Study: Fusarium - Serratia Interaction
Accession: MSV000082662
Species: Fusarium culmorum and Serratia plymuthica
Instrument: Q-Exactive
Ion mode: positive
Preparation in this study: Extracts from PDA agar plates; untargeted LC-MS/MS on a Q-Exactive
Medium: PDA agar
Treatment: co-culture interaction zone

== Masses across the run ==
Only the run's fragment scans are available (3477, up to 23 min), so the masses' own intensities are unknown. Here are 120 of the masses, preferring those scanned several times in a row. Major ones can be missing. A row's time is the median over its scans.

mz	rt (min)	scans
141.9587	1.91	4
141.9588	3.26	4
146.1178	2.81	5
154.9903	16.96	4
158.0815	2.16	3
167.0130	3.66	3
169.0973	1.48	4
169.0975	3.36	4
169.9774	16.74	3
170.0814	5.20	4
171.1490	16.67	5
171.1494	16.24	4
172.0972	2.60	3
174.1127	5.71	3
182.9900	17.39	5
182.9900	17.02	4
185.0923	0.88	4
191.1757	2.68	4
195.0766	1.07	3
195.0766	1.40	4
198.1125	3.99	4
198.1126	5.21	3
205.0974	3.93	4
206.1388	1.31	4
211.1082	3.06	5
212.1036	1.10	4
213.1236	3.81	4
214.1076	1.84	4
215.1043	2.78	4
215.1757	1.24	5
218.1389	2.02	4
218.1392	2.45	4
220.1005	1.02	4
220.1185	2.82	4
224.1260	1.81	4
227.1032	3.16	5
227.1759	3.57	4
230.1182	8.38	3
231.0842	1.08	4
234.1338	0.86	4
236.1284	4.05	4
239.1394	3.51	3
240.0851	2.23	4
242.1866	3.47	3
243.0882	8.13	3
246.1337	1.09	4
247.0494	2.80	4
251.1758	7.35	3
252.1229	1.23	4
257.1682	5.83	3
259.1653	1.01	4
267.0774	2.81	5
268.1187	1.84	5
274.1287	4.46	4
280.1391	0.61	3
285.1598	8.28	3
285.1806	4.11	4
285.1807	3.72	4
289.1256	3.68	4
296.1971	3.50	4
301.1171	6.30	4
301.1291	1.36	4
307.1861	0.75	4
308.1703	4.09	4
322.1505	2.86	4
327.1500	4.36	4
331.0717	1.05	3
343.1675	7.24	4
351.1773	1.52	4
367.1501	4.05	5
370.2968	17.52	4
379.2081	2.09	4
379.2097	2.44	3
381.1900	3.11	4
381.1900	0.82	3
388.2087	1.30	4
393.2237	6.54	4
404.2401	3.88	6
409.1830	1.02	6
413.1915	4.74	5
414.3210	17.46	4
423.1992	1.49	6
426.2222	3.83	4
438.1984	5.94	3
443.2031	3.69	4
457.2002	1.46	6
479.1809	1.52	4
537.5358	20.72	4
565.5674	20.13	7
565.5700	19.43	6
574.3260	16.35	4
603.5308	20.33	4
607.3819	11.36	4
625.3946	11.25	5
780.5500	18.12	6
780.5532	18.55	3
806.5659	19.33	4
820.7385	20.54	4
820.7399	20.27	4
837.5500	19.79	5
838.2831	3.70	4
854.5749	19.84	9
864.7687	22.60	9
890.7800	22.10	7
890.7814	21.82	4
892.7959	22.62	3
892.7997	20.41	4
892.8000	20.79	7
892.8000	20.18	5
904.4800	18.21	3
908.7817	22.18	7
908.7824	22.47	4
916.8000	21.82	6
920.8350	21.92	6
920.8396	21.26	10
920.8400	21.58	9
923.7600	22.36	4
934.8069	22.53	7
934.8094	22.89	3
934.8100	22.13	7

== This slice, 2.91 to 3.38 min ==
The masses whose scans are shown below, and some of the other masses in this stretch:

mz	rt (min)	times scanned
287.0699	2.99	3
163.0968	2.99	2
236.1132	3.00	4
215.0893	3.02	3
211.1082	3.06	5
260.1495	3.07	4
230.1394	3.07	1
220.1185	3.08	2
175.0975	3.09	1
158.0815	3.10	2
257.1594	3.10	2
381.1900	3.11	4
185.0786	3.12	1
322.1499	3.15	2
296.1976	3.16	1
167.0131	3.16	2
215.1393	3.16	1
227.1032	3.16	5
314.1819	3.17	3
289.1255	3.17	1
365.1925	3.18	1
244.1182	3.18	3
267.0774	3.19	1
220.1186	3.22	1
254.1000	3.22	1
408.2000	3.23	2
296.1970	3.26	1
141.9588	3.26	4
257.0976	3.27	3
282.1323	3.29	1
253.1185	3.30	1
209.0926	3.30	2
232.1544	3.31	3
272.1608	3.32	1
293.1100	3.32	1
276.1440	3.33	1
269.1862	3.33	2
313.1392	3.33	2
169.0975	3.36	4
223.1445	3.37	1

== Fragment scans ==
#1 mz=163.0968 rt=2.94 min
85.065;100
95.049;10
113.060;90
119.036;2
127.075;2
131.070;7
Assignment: Ion C7H15O4+, likely [M+H]+ of C7H14O4; structure open.
Peak formulas, by exact mass:
- 131.070 C6H11O3+ (loss of CH4O)
- 113.060 C6H9O2+
- 95.049 C6H7O+
- 85.065 C5H9O+ (loss of C2H6O3)

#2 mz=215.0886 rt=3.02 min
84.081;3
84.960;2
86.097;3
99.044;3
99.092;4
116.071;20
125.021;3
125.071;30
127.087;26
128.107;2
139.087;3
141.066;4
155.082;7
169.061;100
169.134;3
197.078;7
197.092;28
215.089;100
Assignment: Fragments with one fitting formula: 169.061 C7H9N2O3+. No formula scored well. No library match.

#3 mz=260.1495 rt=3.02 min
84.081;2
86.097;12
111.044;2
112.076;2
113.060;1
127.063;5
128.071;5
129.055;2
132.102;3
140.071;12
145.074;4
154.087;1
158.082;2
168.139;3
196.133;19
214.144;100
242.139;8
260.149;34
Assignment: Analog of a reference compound (CC(C)CC(NCCCCCC(=O)O)C(=O)O); mass difference +13.9793, +O -H2. Ion C12H22NO5+, neutral C12H21NO5. Most simply CH2 oxidized to a carbonyl, position undetermined. The link is tentative.
Peak formulas, by exact mass:
- 260.149 C12H22NO5+ (precursor)
- 214.144 C11H20NO3+ (loss of CH2O2)
- 196.133 C11H18NO2+ (loss of CH2O2 + H2O)
- 168.139 C10H18NO+ (loss of C2H4O4)
- 154.087 C8H12NO2+
- 140.071 C7H10NO2+
- 132.102 C6H14NO2+
- 129.055 C6H9O3+
- 128.071 C6H10NO2+
- 112.076 C6H10NO+
- 111.044 C6H7O2+
- 86.097 C5H12N+

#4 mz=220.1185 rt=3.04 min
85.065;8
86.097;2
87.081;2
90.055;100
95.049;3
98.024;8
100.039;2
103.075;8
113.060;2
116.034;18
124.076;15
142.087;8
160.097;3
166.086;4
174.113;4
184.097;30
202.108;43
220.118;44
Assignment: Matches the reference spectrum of pantothenic acid. Formula C9H17NO5, ion [M+H]+, structure CC(C)(CO)C(O)C(=O)NCCC(=O)O.
Peak formulas, by exact mass:
- 220.118 C9H18NO5+ (precursor)
- 202.108 C9H16NO4+ (loss of H2O)
- 184.097 C9H14NO3+ (loss of 2 H2O)
- 174.113 C8H16NO3+ (loss of CH2O2)
- 166.086 C9H12NO2+ (loss of 3 H2O)
- 160.097 C7H14NO3+ from *CNC(=O)C(O)C(C)(C)CO
- 142.087 C7H12NO2+ (loss of C2H6O3)
- 124.076 C7H10NO+
- 116.034 C4H6NO3+ from *C(=O)NCCC(=O)O
- 113.060 C6H9O2+
- 103.075 C5H11O2+ from *C(O)C(C)(C)CO
- 100.039 C4H6NO2+
- 98.024 C4H4NO2+
- 95.049 C6H7O+
- 90.055 C3H8NO2+
- 87.081 C5H11O+
- 86.097 C5H12N+
- 85.065 C5H9O+

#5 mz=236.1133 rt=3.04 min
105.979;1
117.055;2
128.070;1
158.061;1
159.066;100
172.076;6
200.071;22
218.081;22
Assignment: [M+NH4]+ of C9H14O6; probably triacetin, CC(=O)OCC(COC(C)=O)OC(C)=O or a near isomer.
Peak formulas, by exact mass:
- 159.066 C7H11O4+ (loss of C2H7NO2)
Possible structures for C9H14O6 [M+NH4]+ (probability):
- triacetin, CC(=O)OCC(COC(C)=O)OC(C)=O 45%
- something else 55%

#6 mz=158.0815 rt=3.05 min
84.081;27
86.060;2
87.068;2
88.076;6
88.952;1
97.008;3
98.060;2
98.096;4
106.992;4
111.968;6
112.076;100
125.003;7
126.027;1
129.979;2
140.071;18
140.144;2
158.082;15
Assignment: Ion C7H12NO3+, likely [M+H]+ of C7H11NO3; structure open.
Peak formulas, by exact mass:
- 158.082 C7H12NO3+ (precursor)
- 140.071 C7H10NO2+ (loss of H2O)
- 112.076 C6H10NO+ (loss of CH2O2)
- 88.076 C4H10NO+ (loss of C3H2O2)
- 84.081 C5H10N+ (loss of C2H2O3)
Possible structures for C7H11NO3 [M+H]+ (probability):
- N-acetylproline, CC(=O)N1CCCC1C(=O)O 17%
- something else 83%

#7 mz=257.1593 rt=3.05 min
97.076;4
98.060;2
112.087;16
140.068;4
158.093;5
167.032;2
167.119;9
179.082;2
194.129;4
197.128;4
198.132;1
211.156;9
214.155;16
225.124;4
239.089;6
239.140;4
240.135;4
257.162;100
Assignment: Ion C11H21N4O3+, likely [M+H]+ of C11H20N4O3; structure open.
Peak formulas, by exact mass:
- 257.162 C11H21N4O3+ (precursor)
- 240.135 C11H18N3O3+ (loss of NH3)
- 214.155 C10H20N3O2+ (loss of HNCO)
- 211.156 C10H19N4O+ (loss of CH2O2)
- 197.128 C10H17N2O2+ (loss of CH4N2O)
- 194.129 C10H16N3O+ (loss of CH5NO2)
- 179.082 C9H11N2O2+
- 167.119 C9H15N2O+ (loss of C2H6N2O2)
- 158.093 C6H12N3O2+ (loss of C5H9NO)
- 112.087 C5H10N3+
- 98.060 C5H8NO+
- 97.076 C5H9N2+

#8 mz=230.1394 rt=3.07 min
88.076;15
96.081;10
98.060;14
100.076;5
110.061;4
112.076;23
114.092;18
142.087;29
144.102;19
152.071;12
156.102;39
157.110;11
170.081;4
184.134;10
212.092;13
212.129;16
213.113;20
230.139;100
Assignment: The ion is C11H20NO4+.
Peak formulas, by exact mass:
- 230.139 C11H20NO4+ (precursor)
- 213.113 C11H17O4+ (loss of NH3)
- 212.129 C11H18NO3+ (loss of H2O)
- 184.134 C10H18NO2+ (loss of CH2O2)
- 170.081 C8H12NO3+ (loss of C3H8O)
- 156.102 C8H14NO2+ (loss of C3H6O2)
- 152.071 C8H10NO2+
- 144.102 C7H14NO2+ (loss of C4H6O2)
- 142.087 C7H12NO2+ (loss of C4H8O2)
- 114.092 C6H12NO+
- 112.076 C6H10NO+
- 110.061 C6H8NO+
- 100.076 C5H10NO+
- 98.060 C5H8NO+
- 96.081 C6H10N+
- 88.076 C4H10NO+

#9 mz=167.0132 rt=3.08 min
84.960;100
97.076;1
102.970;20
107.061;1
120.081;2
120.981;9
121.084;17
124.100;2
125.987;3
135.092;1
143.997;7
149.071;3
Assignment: Reads as inorganic or metal-containing ion.

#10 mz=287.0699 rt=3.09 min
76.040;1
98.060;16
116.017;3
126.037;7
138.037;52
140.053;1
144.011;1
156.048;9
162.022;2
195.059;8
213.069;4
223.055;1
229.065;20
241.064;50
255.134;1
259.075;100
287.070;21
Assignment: Ion C11H15N2O5S+, likely [M+H]+ of C11H14N2O5S; structure open.
Peak formulas, by exact mass:
- 287.070 C11H15N2O5S+ (precursor)
- 259.075 C10H15N2O4S+ (loss of CO)
- 241.064 C10H13N2O3S+ (loss of CH2O2)
- 229.065 C9H13N2O3S+ (loss of C2H2O2)
- 195.059 C9H11N2OS+ (loss of C2H4O4)
- 156.048 C7H10NOS+
- 138.037 C7H8NS+
- 126.037 C6H8NS+
- 98.060 C5H8NO+

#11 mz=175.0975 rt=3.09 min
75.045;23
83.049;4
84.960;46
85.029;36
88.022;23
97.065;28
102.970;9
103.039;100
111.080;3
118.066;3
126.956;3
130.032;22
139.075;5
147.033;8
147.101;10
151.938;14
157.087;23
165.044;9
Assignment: The ion is C8H15O4+.
Peak formulas, by exact mass:
- 157.087 C8H13O3+ (loss of H2O)
- 147.101 C7H15O3+ (loss of CO)
- 139.075 C8H11O2+ (loss of 2 H2O)
- 103.039 C4H7O3+ (loss of C4H8O)
- 97.065 C6H9O+ (loss of C2H6O3)
- 85.029 C4H5O2+ (loss of C4H10O2)
- 75.045 C3H7O2+

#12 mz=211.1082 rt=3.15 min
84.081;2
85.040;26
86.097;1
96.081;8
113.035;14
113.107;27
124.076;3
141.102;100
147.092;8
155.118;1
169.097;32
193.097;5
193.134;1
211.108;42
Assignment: The ion is C10H15N2O3+.
Peak formulas, by exact mass:
- 211.108 C10H15N2O3+ (precursor)
- 193.097 C10H13N2O2+ (loss of H2O)
- 169.097 C8H13N2O2+ (loss of C2H2O)
- 147.092 C9H11N2+ (loss of CH2O2 + H2O)
- 141.102 C7H13N2O+ (loss of C3H2O2)
- 113.107 C6H13N2+ (loss of C4H2O3)
- 113.035 C4H5N2O2+ (loss of C6H10O)
- 96.081 C6H10N+
- 85.040 C3H5N2O+
Possible structures for C10H14N2O3 [M+H]+ (probability):
- 1-acetyl-3-(2-methylpropylidene)piperazine-2,5-dione, CC(=O)N1CC(=O)NC(=CC(C)C)C1=O 11%
- something else 89%

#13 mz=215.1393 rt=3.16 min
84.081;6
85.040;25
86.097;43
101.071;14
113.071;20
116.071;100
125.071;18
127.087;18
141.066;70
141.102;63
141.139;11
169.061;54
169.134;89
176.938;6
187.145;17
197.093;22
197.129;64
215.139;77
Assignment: Ion C10H19N2O3+, likely [M+H]+ of C10H18N2O3; structure open.
Peak formulas, by exact mass:
- 215.139 C10H19N2O3+ (precursor)
- 197.129 C10H17N2O2+ (loss of H2O)
- 187.145 C9H19N2O2+ (loss of CO)
- 169.134 C9H17N2O+ (loss of CH2O2)
- 141.139 C8H17N2+ (loss of C2H2O3)
- 141.102 C7H13N2O+ (loss of C3H6O2)
- 141.066 C6H9N2O2+ (loss of C4H10O)
- 127.087 C6H11N2O+ (loss of C4H8O2)
- 125.071 C6H9N2O+ (loss of C4H10O2)
- 116.071 C5H10NO2+ (loss of C5H9NO)
- 113.071 C5H9N2O+
- 101.071 C4H9N2O+
- 86.097 C5H12N+
- 85.040 C3H5N2O+
- 84.081 C5H10N+
Possible structures for C10H18N2O3 [M+H]+ (probability):
- CC(C)CC1NC(=O)C(C(C)O)NC1=O 19%
- 3-butan-2-yl-6-(1-hydroxyethyl)piperazine-2,5-dione, CCC(C)C1NC(=O)C(C(C)O)NC1=O (in silico) 5%
- something else 76%

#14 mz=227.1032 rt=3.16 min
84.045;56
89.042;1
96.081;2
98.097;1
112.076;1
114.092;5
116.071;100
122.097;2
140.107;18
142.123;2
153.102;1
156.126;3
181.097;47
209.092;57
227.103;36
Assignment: Ion C10H15N2O4+, likely [M+H]+ of C10H14N2O4; structure open. Likely class: Carboxylic acids and derivatives.
Peak formulas, by exact mass:
- 227.103 C10H15N2O4+ (precursor)
- 209.092 C10H13N2O3+ (loss of H2O)
- 181.097 C9H13N2O2+ (loss of CH2O2)
- 140.107 C8H14NO+ (loss of C2HNO3)
- 116.071 C5H10NO2+
- 114.092 C6H12NO+
- 84.045 C4H6NO+
Possible structures for C10H14N2O4 [M+H]+ (probability):
- PyroGlu-Pro, O=C1CCC(C(=O)N2CCCC2C(=O)O)N1 45%
- CC1=NC(C(=O)N2CCCC2C(=O)O)CO1 5%
- Cyclo(Pro-Glu), O=C(O)CCC1NC(=O)C2CCCN2C1=O 3%
- something else 47%

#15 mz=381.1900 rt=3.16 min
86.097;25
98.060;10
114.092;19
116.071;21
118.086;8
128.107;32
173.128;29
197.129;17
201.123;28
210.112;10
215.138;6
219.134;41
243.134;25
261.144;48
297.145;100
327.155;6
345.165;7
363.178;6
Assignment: Ion C15H29N2O9+, likely [M+H]+ of C15H28N2O9; structure open.
Peak formulas, by exact mass:
- 363.178 C15H27N2O8+ (loss of H2O)
- 345.165 C15H25N2O7+ (loss of 2 H2O)
- 327.155 C15H23N2O6+ (loss of 3 H2O)
- 297.145 C14H21N2O5+
- 261.144 C11H21N2O5+
- 243.134 C11H19N2O4+
- 219.134 C9H19N2O4+
- 215.138 C10H19N2O3+
- 201.123 C9H17N2O3+
- 197.129 C10H17N2O2+
- 173.128 C8H17N2O2+
- 128.107 C7H14NO+
- 118.086 C5H12NO2+
- 116.071 C5H10NO2+
- 114.092 C6H12NO+
- 98.060 C5H8NO+
- 86.097 C5H12N+

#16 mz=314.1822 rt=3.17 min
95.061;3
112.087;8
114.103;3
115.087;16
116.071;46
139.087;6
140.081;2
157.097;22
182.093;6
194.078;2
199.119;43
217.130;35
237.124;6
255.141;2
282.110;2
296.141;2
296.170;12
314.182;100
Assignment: Ion C13H24N5O4+, likely [M+H]+ of C13H23N5O4; structure open. Likely class: Polypeptides.
Peak formulas, by exact mass:
- 314.182 C13H24N5O4+ (precursor)
- 237.124 C12H17N2O3+ (loss of CH7N3O)
- 217.130 C8H17N4O3+ (loss of C5H7NO)
- 199.119 C8H15N4O2+
- 182.093 C8H12N3O2+
- 157.097 C7H13N2O2+
- 140.081 C6H10N3O+
- 139.087 C7H11N2O+
- 116.071 C5H10NO2+
- 115.087 C5H11N2O+
- 114.103 C5H12N3+
- 112.087 C5H10N3+
- 95.061 C5H7N2+
Possible structures for C13H23N5O4 [M+H]+ (probability):
- CC(=O)NC(CCCNC(=N)N)C(=O)N1CCCC1C(=O)O (in silico) 21%
- something else 79%

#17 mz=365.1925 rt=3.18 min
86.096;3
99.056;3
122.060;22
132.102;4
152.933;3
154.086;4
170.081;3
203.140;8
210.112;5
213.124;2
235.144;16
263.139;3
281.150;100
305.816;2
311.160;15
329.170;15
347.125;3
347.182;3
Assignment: Ion C15H29N2O8+, likely [M+H]+ of C15H28N2O8; structure open.
Peak formulas, by exact mass:
- 329.170 C15H25N2O6+ (loss of 2 H2O)
- 311.160 C15H23N2O5+ (loss of 3 H2O)
- 281.150 C14H21N2O4+
- 235.144 C13H19N2O2+
- 203.140 C9H19N2O3+
- 132.102 C6H14NO2+
- 122.060 C7H8NO+

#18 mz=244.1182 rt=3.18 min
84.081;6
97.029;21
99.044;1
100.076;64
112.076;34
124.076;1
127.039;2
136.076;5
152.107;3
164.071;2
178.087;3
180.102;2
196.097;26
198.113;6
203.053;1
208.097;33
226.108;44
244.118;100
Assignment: The ion is C11H18NO5+.
Peak formulas, by exact mass:
- 244.118 C11H18NO5+ (precursor)
- 226.108 C11H16NO4+ (loss of H2O)
- 208.097 C11H14NO3+ (loss of 2 H2O)
- 198.113 C10H16NO3+ (loss of CH2O2)
- 196.097 C10H14NO3+ (loss of CH4O2)
- 178.087 C10H12NO2+
- 152.107 C9H14NO+ (loss of C2H4O4)
- 136.076 C8H10NO+
- 112.076 C6H10NO+
- 100.076 C5H10NO+
- 97.029 C5H5O2+
- 84.081 C5H10N+
Possible structures for C11H19NO6 [M+H-H2O]+ (probability):
- O=C1CCCCN1CC1(O)OC(CO)C(O)C1O (in silico) 9%
- O=C1CCCCN1CC1(O)OCC(O)C(O)C1O (in silico) 4%
- something else 87%

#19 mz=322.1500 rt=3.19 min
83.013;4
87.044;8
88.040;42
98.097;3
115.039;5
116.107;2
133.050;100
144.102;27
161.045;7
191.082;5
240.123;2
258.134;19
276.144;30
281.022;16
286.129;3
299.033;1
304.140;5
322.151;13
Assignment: Ion C13H24NO8+, likely [M+H]+ of C13H23NO8; structure open.
Peak formulas, by exact mass:
- 322.151 C13H24NO8+ (precursor)
- 304.140 C13H22NO7+ (loss of H2O)
- 276.144 C12H22NO6+ (loss of CH2O2)
- 258.134 C12H20NO5+ (loss of CH2O2 + H2O)
- 161.045 C6H9O5+
- 144.102 C7H14NO2+
- 133.050 C5H9O4+
- 115.039 C5H7O3+
- 88.040 C3H6NO2+
- 87.044 C4H7O2+

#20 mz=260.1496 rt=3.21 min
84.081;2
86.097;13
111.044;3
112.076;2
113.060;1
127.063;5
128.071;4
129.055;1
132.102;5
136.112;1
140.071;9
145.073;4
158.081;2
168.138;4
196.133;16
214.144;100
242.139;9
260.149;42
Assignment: Ion C12H22NO5+, likely [M+H]+ of C12H21NO5; structure open.
Peak formulas, by exact mass:
- 260.149 C12H22NO5+ (precursor)
- 242.139 C12H20NO4+ (loss of H2O)
- 214.144 C11H20NO3+ (loss of CH2O2)
- 196.133 C11H18NO2+ (loss of CH2O2 + H2O)
- 168.138 C10H18NO+ (loss of C2H4O4)
- 140.071 C7H10NO2+
- 132.102 C6H14NO2+
- 86.097 C5H12N+

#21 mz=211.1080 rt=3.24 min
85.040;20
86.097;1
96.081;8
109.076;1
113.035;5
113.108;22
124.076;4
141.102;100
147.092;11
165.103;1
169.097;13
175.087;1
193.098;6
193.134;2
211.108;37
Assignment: The ion is C10H15N2O3+.
Peak formulas, by exact mass:
- 211.108 C10H15N2O3+ (precursor)
- 193.098 C10H13N2O2+ (loss of H2O)
- 169.097 C8H13N2O2+ (loss of C2H2O)
- 147.092 C9H11N2+ (loss of CH2O2 + H2O)
- 141.102 C7H13N2O+ (loss of C3H2O2)
- 113.108 C6H13N2+ (loss of C4H2O3)
- 113.035 C4H5N2O2+ (loss of C6H10O)
- 96.081 C6H10N+
- 85.040 C3H5N2O+
Possible structures for C10H14N2O3 [M+H]+ (probability):
- 1-acetyl-3-(2-methylpropylidene)piperazine-2,5-dione, CC(=O)N1CC(=O)NC(=CC(C)C)C1=O 11%
- something else 89%

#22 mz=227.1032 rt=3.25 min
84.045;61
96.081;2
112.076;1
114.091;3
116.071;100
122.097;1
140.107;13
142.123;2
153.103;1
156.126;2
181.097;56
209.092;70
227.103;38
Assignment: The ion is C10H15N2O4+. Likely class: Carboxylic acids and derivatives.
Peak formulas, by exact mass:
- 227.103 C10H15N2O4+ (precursor)
- 209.092 C10H13N2O3+ (loss of H2O)
- 181.097 C9H13N2O2+ (loss of CH2O2)
- 140.107 C8H14NO+ (loss of C2HNO3)
- 116.071 C5H10NO2+
- 84.045 C4H6NO+

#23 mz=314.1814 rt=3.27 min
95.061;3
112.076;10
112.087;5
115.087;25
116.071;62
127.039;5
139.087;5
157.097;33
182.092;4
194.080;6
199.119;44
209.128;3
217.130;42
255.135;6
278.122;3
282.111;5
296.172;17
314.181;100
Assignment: Ion C13H24N5O4+, likely [M+H]+ of C13H23N5O4; structure open.
Peak formulas, by exact mass:
- 314.181 C13H24N5O4+ (precursor)
- 296.172 C13H22N5O3+ (loss of H2O)
- 255.135 C12H19N2O4+ (loss of CH5N3)
- 217.130 C8H17N4O3+ (loss of C5H7NO)
- 199.119 C8H15N4O2+
- 182.092 C8H12N3O2+
- 157.097 C7H13N2O2+
- 139.087 C7H11N2O+
- 127.039 C6H7O3+
- 116.071 C5H10NO2+
- 115.087 C5H11N2O+
- 112.087 C5H10N3+
- 112.076 C6H10NO+
- 95.061 C5H7N2+
Possible structures for C13H23N5O4 [M+H]+ (probability):
- CC(=O)NC(CCCNC(=N)N)C(=O)N1CCCC1C(=O)O (in silico) 21%
- something else 79%

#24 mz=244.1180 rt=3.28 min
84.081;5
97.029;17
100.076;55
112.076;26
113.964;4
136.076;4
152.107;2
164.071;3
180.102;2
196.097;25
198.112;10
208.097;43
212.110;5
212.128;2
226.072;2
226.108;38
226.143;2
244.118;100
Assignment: The ion is C11H18NO5+.
Peak formulas, by exact mass:
- 244.118 C11H18NO5+ (precursor)
- 226.108 C11H16NO4+ (loss of H2O)
- 208.097 C11H14NO3+ (loss of 2 H2O)
- 198.112 C10H16NO3+ (loss of CH2O2)
- 196.097 C10H14NO3+ (loss of CH4O2)
- 164.071 C9H10NO2+
- 136.076 C8H10NO+
- 112.076 C6H10NO+
- 100.076 C5H10NO+
- 97.029 C5H5O2+
- 84.081 C5H10N+
Possible structures for C11H19NO6 [M+H-H2O]+ (probability):
- O=C1CCCCN1CC1(O)OC(CO)C(O)C1O (in silico) 9%
- O=C1CCCCN1CC1(O)OCC(O)C(O)C1O (in silico) 4%
- something else 87%

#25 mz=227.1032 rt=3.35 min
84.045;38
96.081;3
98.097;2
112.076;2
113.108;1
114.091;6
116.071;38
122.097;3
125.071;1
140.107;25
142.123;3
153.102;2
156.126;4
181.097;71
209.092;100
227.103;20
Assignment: The ion is C10H15N2O4+.
Peak formulas, by exact mass:
- 227.103 C10H15N2O4+ (precursor)
- 209.092 C10H13N2O3+ (loss of H2O)
- 181.097 C9H13N2O2+ (loss of CH2O2)
- 140.107 C8H14NO+ (loss of C2HNO3)
- 116.071 C5H10NO2+
- 114.091 C6H12NO+
- 84.045 C4H6NO+

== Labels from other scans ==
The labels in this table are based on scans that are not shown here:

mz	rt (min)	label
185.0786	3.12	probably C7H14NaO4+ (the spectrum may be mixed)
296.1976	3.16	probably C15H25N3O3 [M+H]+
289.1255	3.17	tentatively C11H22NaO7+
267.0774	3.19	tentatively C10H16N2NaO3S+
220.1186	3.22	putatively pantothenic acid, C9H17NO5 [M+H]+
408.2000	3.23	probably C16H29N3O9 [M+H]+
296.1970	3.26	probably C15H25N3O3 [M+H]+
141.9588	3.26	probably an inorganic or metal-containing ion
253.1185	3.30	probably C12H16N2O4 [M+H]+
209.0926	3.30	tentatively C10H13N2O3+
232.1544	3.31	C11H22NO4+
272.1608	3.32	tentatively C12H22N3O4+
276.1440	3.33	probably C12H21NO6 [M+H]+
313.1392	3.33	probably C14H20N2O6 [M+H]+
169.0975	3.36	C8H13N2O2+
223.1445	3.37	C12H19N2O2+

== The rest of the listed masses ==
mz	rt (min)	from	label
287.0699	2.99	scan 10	probably C11H14N2O5S [M+H]+
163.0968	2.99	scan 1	probably C7H14O4 [M+H]+
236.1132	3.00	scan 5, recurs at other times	likely triacetin or an isomer, C9H14O6 [M+NH4]+ (perhaps background, or a peak's tail)
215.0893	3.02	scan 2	not assigned
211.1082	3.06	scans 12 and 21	C10H15N2O3+
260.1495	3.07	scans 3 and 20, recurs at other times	probably C12H21NO5 [M+H]+ (perhaps background, or a peak's tail)
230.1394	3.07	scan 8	C11H20NO4+
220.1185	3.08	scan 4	putatively pantothenic acid, C9H17NO5 [M+H]+
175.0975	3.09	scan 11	C8H15O4+
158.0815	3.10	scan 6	probably C7H11NO3 [M+H]+
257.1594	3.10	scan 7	probably C11H20N4O3 [M+H]+
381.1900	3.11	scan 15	probably C15H28N2O9 [M+H]+
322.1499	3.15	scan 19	probably C13H23NO8 [M+H]+
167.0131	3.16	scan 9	probably an inorganic or metal-containing ion
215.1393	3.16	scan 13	probably C10H18N2O3 [M+H]+
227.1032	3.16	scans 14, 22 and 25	probably C10H14N2O4 [M+H]+
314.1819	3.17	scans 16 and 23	probably C13H23N5O4 [M+H]+
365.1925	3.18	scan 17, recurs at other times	probably C15H28N2O8 [M+H]+ (perhaps background, or a peak's tail)
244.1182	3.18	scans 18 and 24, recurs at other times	C11H18NO5+ (perhaps background, or a peak's tail)
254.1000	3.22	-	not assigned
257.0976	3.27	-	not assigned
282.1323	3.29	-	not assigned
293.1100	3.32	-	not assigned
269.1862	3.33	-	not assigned